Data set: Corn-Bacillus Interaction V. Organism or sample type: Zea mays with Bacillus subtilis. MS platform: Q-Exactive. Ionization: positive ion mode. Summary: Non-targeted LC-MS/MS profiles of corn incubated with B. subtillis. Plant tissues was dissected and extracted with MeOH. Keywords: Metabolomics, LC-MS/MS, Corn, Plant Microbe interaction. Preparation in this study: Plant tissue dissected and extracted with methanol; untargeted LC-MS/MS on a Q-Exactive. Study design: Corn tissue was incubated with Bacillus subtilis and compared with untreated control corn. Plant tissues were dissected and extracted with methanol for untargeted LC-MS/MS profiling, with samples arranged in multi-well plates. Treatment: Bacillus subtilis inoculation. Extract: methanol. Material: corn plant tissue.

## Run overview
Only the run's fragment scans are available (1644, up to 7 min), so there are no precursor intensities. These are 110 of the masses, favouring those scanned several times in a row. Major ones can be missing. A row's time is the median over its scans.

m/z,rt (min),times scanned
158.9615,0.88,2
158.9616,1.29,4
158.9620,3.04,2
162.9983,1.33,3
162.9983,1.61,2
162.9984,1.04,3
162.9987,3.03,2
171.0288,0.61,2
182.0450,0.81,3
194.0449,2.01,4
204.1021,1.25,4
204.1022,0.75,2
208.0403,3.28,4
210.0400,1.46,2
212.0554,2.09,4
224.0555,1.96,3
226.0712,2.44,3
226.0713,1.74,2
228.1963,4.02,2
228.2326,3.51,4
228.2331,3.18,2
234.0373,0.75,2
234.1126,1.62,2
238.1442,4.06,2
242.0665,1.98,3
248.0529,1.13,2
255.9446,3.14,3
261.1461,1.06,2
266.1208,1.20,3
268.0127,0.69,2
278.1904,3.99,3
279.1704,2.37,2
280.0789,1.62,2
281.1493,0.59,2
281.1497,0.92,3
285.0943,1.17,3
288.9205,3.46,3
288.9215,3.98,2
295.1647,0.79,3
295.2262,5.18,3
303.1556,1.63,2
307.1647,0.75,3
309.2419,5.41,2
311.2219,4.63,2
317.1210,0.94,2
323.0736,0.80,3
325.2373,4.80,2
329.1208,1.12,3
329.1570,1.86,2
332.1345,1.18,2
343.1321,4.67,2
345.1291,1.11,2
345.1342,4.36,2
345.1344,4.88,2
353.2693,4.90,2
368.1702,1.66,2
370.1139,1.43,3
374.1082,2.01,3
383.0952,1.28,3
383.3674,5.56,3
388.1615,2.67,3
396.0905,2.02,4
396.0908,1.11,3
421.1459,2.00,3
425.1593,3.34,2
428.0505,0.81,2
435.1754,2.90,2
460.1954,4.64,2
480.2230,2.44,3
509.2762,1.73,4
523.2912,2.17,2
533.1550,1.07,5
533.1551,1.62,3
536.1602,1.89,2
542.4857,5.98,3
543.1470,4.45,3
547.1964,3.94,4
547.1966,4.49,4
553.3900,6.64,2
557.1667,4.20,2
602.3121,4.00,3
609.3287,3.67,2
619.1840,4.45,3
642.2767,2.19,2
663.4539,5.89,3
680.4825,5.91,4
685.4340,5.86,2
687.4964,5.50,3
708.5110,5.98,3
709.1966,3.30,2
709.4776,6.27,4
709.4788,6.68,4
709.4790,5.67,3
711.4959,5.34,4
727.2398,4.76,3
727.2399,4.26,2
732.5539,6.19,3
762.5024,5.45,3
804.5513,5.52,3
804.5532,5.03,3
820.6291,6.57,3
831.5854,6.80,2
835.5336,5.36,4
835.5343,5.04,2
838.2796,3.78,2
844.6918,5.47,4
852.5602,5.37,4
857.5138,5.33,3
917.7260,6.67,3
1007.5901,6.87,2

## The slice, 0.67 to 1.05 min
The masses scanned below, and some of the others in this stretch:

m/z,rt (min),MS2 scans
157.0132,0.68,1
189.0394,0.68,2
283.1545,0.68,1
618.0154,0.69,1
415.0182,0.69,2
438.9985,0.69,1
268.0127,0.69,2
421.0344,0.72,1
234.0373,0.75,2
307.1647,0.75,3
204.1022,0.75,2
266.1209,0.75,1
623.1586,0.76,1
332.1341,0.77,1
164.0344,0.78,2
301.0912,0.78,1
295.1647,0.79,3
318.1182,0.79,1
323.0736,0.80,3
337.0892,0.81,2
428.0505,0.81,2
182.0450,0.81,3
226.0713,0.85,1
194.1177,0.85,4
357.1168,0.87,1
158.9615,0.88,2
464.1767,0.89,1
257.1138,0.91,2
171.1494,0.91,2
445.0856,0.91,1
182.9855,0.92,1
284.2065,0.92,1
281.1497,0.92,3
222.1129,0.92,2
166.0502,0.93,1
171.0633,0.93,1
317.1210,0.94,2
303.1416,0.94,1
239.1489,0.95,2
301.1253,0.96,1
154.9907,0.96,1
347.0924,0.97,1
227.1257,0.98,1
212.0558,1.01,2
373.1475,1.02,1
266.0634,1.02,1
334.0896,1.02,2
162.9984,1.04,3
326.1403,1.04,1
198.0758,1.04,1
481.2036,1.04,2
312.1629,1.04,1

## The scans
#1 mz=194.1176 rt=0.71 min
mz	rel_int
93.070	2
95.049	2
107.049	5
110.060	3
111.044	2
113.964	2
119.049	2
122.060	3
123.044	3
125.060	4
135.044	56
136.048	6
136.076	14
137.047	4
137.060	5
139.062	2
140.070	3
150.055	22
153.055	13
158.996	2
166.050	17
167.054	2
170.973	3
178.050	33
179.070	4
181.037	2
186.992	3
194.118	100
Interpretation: C11H16NO2+; most likely C11H15NO2 as [M+H]+. No structure assigned. A better scan would help confirm this.
Assigned peaks:
  m/z 194.118 C11H16NO2+ precursor
  m/z 150.055 C8H8NO2+ (C3H8 lost)
  m/z 140.070 C7H10NO2+ (C4H6 lost)
  m/z 137.060 C8H9O2+ (C3H7N lost)
  m/z 136.076 C8H10NO+ (C3H6O lost)
  m/z 135.044 C8H7O2+ (C3H9N lost)
  m/z 125.060 C7H9O2+ (C4H7N lost)
  m/z 123.044 C7H7O2+ (C4H9N lost)
  m/z 122.060 C7H8NO+ (C4H8O lost)
  m/z 119.049 C8H7O+ (C3H9NO lost)
  m/z 111.044 C6H7O2+ (C5H9N lost)
  m/z 110.060 C6H8NO+ (C5H8O lost)
  m/z 107.049 C7H7O+ (C4H9NO lost)
  m/z 95.049 C6H7O+ (C5H9NO lost)

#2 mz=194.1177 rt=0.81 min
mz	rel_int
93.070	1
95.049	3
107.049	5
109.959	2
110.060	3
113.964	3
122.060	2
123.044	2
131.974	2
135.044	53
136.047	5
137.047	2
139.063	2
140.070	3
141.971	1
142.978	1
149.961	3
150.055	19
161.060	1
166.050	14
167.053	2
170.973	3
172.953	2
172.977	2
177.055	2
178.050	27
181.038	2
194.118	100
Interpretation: C11H16NO2+; most likely C11H15NO2 as [M+H]+. No structure assigned.
Assigned peaks:
  m/z 194.118 C11H16NO2+ precursor
  m/z 150.055 C8H8NO2+ (C3H8 lost)
  m/z 140.070 C7H10NO2+ (C4H6 lost)
  m/z 135.044 C8H7O2+ (C3H9N lost)
  m/z 123.044 C7H7O2+ (C4H9N lost)
  m/z 122.060 C7H8NO+ (C4H8O lost)
  m/z 110.060 C6H8NO+ (C5H8O lost)
  m/z 107.049 C7H7O+ (C4H9NO lost)
  m/z 95.049 C6H7O+ (C5H9NO lost)

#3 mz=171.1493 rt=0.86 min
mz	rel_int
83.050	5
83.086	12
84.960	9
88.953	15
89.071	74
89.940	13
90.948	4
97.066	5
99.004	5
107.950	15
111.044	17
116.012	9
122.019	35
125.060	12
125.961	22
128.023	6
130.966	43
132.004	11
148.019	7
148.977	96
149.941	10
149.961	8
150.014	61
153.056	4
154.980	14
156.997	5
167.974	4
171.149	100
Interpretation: Best ion formula, uncertain: C9H19N2O+. A better scan would help confirm this. Some main peaks are unassigned, so the spectrum may be mixed.

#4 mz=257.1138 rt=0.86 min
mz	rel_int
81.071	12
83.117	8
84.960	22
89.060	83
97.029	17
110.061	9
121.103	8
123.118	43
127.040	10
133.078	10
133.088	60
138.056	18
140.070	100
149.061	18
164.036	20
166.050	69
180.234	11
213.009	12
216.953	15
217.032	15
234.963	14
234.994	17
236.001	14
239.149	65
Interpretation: Best ion formula, uncertain: C11H17N2O5+. A better scan would help confirm this.
Assigned peaks:
  m/z 166.050 C8H8NO3+ (C3H9NO2 lost)
  m/z 140.070 C7H10NO2+ (C4H7NO3 lost)
  m/z 133.088 C9H11N+•
  m/z 127.040 C6H7O3+ (C5H10N2O2 lost)
  m/z 110.061 C6H8NO+ (C5H9NO4 lost)
  m/z 97.029 C5H5O2+ (C6H12N2O3 lost)
  m/z 89.060 C4H9O2+ (C7H8N2O3 lost)
  m/z 81.071 C6H9+ (C5H8N2O5 lost)

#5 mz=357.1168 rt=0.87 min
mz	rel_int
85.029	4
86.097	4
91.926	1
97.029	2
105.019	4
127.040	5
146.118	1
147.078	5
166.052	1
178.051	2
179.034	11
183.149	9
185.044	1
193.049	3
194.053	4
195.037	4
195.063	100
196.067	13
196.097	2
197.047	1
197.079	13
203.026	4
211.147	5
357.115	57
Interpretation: C14H22NaO9+; most likely C14H22O9 as [M+Na]+. No structure assigned.
Assigned peaks:
  m/z 357.115 C14H22NaO9+ precursor
  m/z 197.079 C8H14NaO4+ (C6H8O5 lost)
  m/z 195.063 C8H12NaO4+ (C6H10O5 lost)
  m/z 179.034 C9H7O4+
  m/z 147.078 C8H12NaO+
  m/z 85.029 C4H5O2+

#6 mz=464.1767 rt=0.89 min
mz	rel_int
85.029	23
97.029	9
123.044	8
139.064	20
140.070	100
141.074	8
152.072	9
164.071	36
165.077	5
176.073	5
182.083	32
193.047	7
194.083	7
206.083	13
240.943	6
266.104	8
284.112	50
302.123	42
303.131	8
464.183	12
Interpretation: C19H30NO12+; most likely C19H29NO12 as [M+H]+. No structure assigned.
Assigned peaks:
  m/z 302.123 C13H20NO7+ (C6H10O5 lost)
  m/z 284.112 C13H18NO6+ (C6H12O6 lost)
  m/z 164.071 C9H10NO2+
  m/z 140.070 C7H10NO2+
  m/z 123.044 C7H7O2+
  m/z 97.029 C5H5O2+
  m/z 85.029 C4H5O2+

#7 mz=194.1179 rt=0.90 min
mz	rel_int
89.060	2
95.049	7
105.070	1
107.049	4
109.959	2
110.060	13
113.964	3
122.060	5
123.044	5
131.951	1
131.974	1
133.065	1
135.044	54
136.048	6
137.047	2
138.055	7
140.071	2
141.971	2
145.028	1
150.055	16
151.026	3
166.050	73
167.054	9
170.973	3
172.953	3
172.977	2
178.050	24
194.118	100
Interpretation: Best ion formula, uncertain: C11H16NO2+.

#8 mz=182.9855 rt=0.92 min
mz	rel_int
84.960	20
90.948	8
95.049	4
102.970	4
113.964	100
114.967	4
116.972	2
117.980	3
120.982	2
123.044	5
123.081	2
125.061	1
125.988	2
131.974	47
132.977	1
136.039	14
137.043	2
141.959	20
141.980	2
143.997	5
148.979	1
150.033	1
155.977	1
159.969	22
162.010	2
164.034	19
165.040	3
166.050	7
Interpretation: Likely inorganic or metal-containing ion.

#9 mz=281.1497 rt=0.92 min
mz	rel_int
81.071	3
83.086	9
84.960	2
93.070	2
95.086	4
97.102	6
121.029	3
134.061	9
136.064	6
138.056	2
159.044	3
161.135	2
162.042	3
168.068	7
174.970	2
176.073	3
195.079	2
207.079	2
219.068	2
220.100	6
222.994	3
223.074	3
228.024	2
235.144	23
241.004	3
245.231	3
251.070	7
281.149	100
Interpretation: Best ion formula, uncertain: C14H21N2O4+.
Assigned peaks:
  m/z 281.149 C14H21N2O4+ precursor
  m/z 235.144 C13H19N2O2+ (CH2O2 lost)
  m/z 168.068 C11H8N2+•
  m/z 162.042 C8H6N2O2+•
  m/z 136.064 C7H8N2O+•
  m/z 121.029 C7H5O2+ (C7H16N2O2 lost)
  m/z 97.102 C7H13+ (C7H8N2O4 lost)
  m/z 95.086 C7H11+ (C7H10N2O4 lost)
  m/z 93.070 C7H9+ (C7H12N2O4 lost)
  m/z 83.086 C6H11+ (C8H10N2O4 lost)
  m/z 81.071 C6H9+
Candidates for C14H20N2O4 [M+H]+, with the chance of each:
  O=C1CC(N2C(C(=O)O)CCC3CCCCC32)C(=O)N1: 14%
  CN1C(=O)CC(N2C(C(=O)O)CC3CCCCC32)C1=O: 6%
  not listed: 80%

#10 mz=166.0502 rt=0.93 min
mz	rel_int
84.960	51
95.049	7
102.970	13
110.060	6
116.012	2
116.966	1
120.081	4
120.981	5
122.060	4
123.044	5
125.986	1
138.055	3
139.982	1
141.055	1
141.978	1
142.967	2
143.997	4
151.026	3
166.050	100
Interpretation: The ion is C8H8NO3+. Possibly formed in the source.

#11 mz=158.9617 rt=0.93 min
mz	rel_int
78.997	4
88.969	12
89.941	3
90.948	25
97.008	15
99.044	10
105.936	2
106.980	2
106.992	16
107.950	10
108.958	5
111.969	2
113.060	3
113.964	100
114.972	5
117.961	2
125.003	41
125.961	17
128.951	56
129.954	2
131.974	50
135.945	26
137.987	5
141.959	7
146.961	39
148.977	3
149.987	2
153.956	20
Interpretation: Likely salt cluster ion.

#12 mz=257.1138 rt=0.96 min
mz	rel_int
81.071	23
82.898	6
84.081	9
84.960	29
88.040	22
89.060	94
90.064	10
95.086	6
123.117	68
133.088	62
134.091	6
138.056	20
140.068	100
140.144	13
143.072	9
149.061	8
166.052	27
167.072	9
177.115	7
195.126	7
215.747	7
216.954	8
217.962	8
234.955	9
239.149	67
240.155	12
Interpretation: Best ion formula, uncertain: C11H17N2O5+. A better scan would help confirm this.

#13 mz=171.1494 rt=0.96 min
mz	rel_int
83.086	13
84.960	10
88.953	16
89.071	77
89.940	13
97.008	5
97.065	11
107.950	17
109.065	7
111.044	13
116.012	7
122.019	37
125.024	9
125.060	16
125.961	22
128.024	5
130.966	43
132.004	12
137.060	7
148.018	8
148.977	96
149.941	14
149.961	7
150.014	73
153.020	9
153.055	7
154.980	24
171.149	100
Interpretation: Best ion formula, uncertain: C9H19N2O+. A better scan would help confirm this. Some main peaks are unassigned, so the spectrum may be mixed.

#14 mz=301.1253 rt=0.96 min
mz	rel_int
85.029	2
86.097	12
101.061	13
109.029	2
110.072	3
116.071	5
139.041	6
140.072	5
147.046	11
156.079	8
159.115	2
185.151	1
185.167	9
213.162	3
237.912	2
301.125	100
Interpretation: Low-mass fragments fit 109.029 C6H5O2+, 86.097 C5H12N+, 85.029 C4H5O2+.

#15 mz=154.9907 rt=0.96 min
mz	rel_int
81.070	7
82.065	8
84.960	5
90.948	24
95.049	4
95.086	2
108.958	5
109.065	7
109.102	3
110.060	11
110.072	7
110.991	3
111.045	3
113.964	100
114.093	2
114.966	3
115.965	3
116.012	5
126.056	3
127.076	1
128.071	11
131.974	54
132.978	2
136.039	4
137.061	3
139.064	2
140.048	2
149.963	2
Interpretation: Reads as iron adduct ion (FeC4H7N2O+).

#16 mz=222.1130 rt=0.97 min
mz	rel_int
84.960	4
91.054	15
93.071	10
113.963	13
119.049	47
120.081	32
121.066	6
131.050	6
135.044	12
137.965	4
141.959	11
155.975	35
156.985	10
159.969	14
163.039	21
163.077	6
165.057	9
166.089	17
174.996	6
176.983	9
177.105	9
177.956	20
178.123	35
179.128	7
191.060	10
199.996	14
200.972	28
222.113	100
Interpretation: The ion is C12H16NO3+.

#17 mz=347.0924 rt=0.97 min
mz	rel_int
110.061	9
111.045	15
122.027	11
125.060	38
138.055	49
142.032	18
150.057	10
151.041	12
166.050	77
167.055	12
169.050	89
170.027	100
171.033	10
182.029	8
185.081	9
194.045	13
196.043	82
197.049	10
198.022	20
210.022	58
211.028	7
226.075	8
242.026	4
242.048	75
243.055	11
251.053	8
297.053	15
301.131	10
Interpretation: C13H19N2O7S+; most likely C13H18N2O7S as [M+H]+. No structure assigned. A better scan would help confirm this.
Assigned peaks:
  m/z 297.053 C12H13N2O5S+
  m/z 243.055 C10H13NO4S+•
  m/z 242.048 C10H12NO4S+ (C3H7NO3 lost)
  m/z 226.075 C7H16NO5S+ (C6H3NO2 lost)
  m/z 210.022 C9H8NO3S+ (C4H11NO4 lost)
  m/z 198.022 C8H8NO3S+ (C5H11NO4 lost)
  m/z 196.043 C9H10NO2S+ (C4H9NO5 lost)
  m/z 194.045 C9H8NO4+ (C4H11NO3S lost)
  m/z 185.081 C9H13O4+ (C4H6N2O3S lost)
  m/z 182.029 C4H8NO7+ (C9H11NS lost)
  m/z 170.027 C7H8NO2S+ (C6H11NO5 lost)
  m/z 169.050 C8H9O4+ (C5H10N2O3S lost)
  m/z 166.050 C8H8NO3+ (C5H11NO4S lost)
  m/z 142.032 C6H8NOS+
  m/z 138.055 C7H8NO2+
  m/z 125.060 C7H9O2+
  m/z 122.027 C3H8NO2S+

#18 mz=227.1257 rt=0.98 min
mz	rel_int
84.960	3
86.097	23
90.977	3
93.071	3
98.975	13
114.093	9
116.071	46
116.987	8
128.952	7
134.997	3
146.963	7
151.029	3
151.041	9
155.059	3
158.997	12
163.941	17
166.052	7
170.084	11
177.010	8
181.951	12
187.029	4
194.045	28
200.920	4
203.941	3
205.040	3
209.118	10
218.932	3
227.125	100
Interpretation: Low-mass fragments fit 86.097 C5H12N+.

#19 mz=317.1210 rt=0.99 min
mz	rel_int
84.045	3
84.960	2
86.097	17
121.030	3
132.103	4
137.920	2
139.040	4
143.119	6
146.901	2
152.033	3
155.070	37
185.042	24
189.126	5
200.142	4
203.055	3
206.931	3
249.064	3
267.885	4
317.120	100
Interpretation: Low-mass fragments fit 86.097 C5H12N+, 84.045 C4H6NO+.

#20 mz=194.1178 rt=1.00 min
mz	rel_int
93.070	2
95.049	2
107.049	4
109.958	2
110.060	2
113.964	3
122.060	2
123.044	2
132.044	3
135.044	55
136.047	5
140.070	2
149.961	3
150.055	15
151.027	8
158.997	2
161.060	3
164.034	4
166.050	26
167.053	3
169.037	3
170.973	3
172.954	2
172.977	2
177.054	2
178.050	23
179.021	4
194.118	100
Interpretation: C11H16NO2+; most likely C11H15NO2 as [M+H]+. No structure assigned.
Assigned peaks:
  m/z 194.118 C11H16NO2+ precursor
  m/z 150.055 C8H8NO2+ (C3H8 lost)
  m/z 140.070 C7H10NO2+ (C4H6 lost)
  m/z 135.044 C8H7O2+ (C3H9N lost)
  m/z 132.044 C8H6NO+
  m/z 122.060 C7H8NO+ (C4H8O lost)
  m/z 107.049 C7H7O+ (C4H9NO lost)
  m/z 95.049 C6H7O+ (C5H9NO lost)

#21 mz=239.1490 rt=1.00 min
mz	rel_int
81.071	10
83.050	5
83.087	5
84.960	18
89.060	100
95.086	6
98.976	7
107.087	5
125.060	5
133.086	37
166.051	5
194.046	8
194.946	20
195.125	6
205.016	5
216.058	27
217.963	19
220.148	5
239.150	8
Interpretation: Tentatively pentaethylene glycol, OCCOCCOCCOCCOCCO (C10H22O6, [M+H]+).
Assigned peaks:
  m/z 239.150 C10H23O6+ precursor
  m/z 133.086 C6H13O3+ (C4H10O3 lost)
  m/z 125.060 C7H9O2+
  m/z 95.086 C7H11+
  m/z 89.060 C4H9O2+ (C6H14O4 lost)
  m/z 83.050 C5H7O+
  m/z 81.071 C6H9+
Candidates for C10H22O6 [M+H]+, with the chance of each:
  pentaethylene glycol, OCCOCCOCCOCCOCCO: 52%
  not listed: 48%

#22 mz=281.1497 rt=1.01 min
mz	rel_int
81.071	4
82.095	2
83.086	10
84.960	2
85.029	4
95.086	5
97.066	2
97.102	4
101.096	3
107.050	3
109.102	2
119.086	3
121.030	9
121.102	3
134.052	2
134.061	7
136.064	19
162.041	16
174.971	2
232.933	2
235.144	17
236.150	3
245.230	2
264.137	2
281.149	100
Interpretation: Best ion formula, uncertain: C14H21N2O4+. A better scan would help confirm this.
Assigned peaks:
  m/z 281.149 C14H21N2O4+ precursor
  m/z 235.144 C13H19N2O2+ (CH2O2 lost)
  m/z 136.064 C7H8N2O+•
  m/z 134.061 C8H8NO+ (C6H13NO3 lost)
  m/z 119.086 C9H11+ (C5H10N2O4 lost)
  m/z 109.102 C8H13+ (C6H8N2O4 lost)
  m/z 107.050 C7H7O+ (C7H14N2O3 lost)
  m/z 101.096 C6H13O+ (C8H8N2O3 lost)
  m/z 97.102 C7H13+ (C7H8N2O4 lost)
  m/z 97.066 C6H9O+ (C8H12N2O3 lost)
  m/z 95.086 C7H11+ (C7H10N2O4 lost)
  m/z 85.029 C4H5O2+ (C10H16N2O2 lost)
  m/z 83.086 C6H11+ (C8H10N2O4 lost)
  m/z 81.071 C6H9+
Candidates for C14H20N2O4 [M+H]+, with the chance of each:
  CCC(C)C(N=Cc1c(CO)cnc(C)c1O)C(=O)O: 14%
  not listed: 86%

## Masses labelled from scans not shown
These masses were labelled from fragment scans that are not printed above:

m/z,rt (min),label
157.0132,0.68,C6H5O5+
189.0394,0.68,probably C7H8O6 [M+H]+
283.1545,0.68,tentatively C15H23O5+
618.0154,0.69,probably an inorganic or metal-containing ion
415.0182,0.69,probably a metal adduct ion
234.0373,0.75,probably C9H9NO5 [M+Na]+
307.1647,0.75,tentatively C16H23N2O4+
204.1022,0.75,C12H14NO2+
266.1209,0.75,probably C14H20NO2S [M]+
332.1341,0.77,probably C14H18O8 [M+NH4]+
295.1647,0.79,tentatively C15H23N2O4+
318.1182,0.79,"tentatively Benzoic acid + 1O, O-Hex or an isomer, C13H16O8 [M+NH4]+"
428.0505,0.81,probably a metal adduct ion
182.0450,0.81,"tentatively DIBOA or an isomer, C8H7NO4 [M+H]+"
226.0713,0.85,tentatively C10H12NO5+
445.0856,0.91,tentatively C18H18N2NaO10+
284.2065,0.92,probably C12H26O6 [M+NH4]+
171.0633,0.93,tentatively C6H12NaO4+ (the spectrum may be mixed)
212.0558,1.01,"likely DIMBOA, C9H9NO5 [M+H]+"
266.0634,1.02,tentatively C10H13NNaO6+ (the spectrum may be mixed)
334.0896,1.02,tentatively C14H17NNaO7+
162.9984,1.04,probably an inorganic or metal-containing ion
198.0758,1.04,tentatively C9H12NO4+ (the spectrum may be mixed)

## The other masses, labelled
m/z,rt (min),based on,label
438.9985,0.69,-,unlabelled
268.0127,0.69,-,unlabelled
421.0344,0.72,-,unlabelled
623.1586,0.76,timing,"probably [2M+Na]+ of the molecule that gives 318.1182 (tentatively Benzoic acid + 1O, O-Hex or an isomer)"
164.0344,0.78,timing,probably [M+H-H2O]+ of the molecule that gives 182.0450 (tentatively DIBOA or an isomer)
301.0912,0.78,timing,"probably [M+H]+ of the molecule that gives 318.1182 (tentatively Benzoic acid + 1O, O-Hex or an isomer)"
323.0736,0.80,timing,"probably [M+Na]+ of the molecule that gives 318.1182 (tentatively Benzoic acid + 1O, O-Hex or an isomer)"
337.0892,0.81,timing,probably [M+Na]+ of the molecule that gives 332.1341 (C14H18O8)
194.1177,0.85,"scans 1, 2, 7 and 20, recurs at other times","probably C11H15NO2 [M+H]+ (perhaps background, or a peak's tail)"
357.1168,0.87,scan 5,probably C14H22O9 [M+Na]+
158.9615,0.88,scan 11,probably a salt cluster ion
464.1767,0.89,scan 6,probably C19H29NO12 [M+H]+
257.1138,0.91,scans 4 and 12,tentatively C11H17N2O5+
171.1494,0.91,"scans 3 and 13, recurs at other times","tentatively C9H19N2O+ (the spectrum may be mixed) (perhaps background, or a peak's tail)"
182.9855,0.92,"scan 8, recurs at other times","probably an inorganic or metal-containing ion (perhaps background, or a peak's tail)"
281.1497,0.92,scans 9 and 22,tentatively C14H21N2O4+
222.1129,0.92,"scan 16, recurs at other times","probably C12H16NO3+ (perhaps background, or a peak's tail)"
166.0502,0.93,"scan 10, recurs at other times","probably C8H8NO3+ (perhaps background, or a peak's tail)"
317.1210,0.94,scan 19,unlabelled
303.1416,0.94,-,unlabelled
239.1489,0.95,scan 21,"tentatively pentaethylene glycol, C10H22O6 [M+H]+, usually a lab contaminant"
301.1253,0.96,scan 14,unlabelled
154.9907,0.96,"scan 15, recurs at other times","probably an iron adduct ion (perhaps background, or a peak's tail)"
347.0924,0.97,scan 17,probably C13H18N2O7S [M+H]+
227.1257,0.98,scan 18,unlabelled
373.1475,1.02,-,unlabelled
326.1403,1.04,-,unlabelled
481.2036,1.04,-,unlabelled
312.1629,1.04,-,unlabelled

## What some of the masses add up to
- At 0.77 min, 2 masses probably come from one molecule, C14H18O8: 332.1341 [M+NH4]+ and 337.0892 [M+Na]+.
- At 0.79 min, 4 masses probably come from one molecule, tentatively Benzoic acid + 1O, O-Hex or an isomer (C13H16O8): 318.1182 [M+NH4]+, 301.0912 [M+H]+, 323.0736 [M+Na]+ and 623.1586 [2M+Na]+.
- At 0.81 min, 2 masses probably come from one molecule, tentatively DIBOA or an isomer (C8H7NO4): 182.0450 [M+H]+ and 164.0344 [M+H-H2O]+.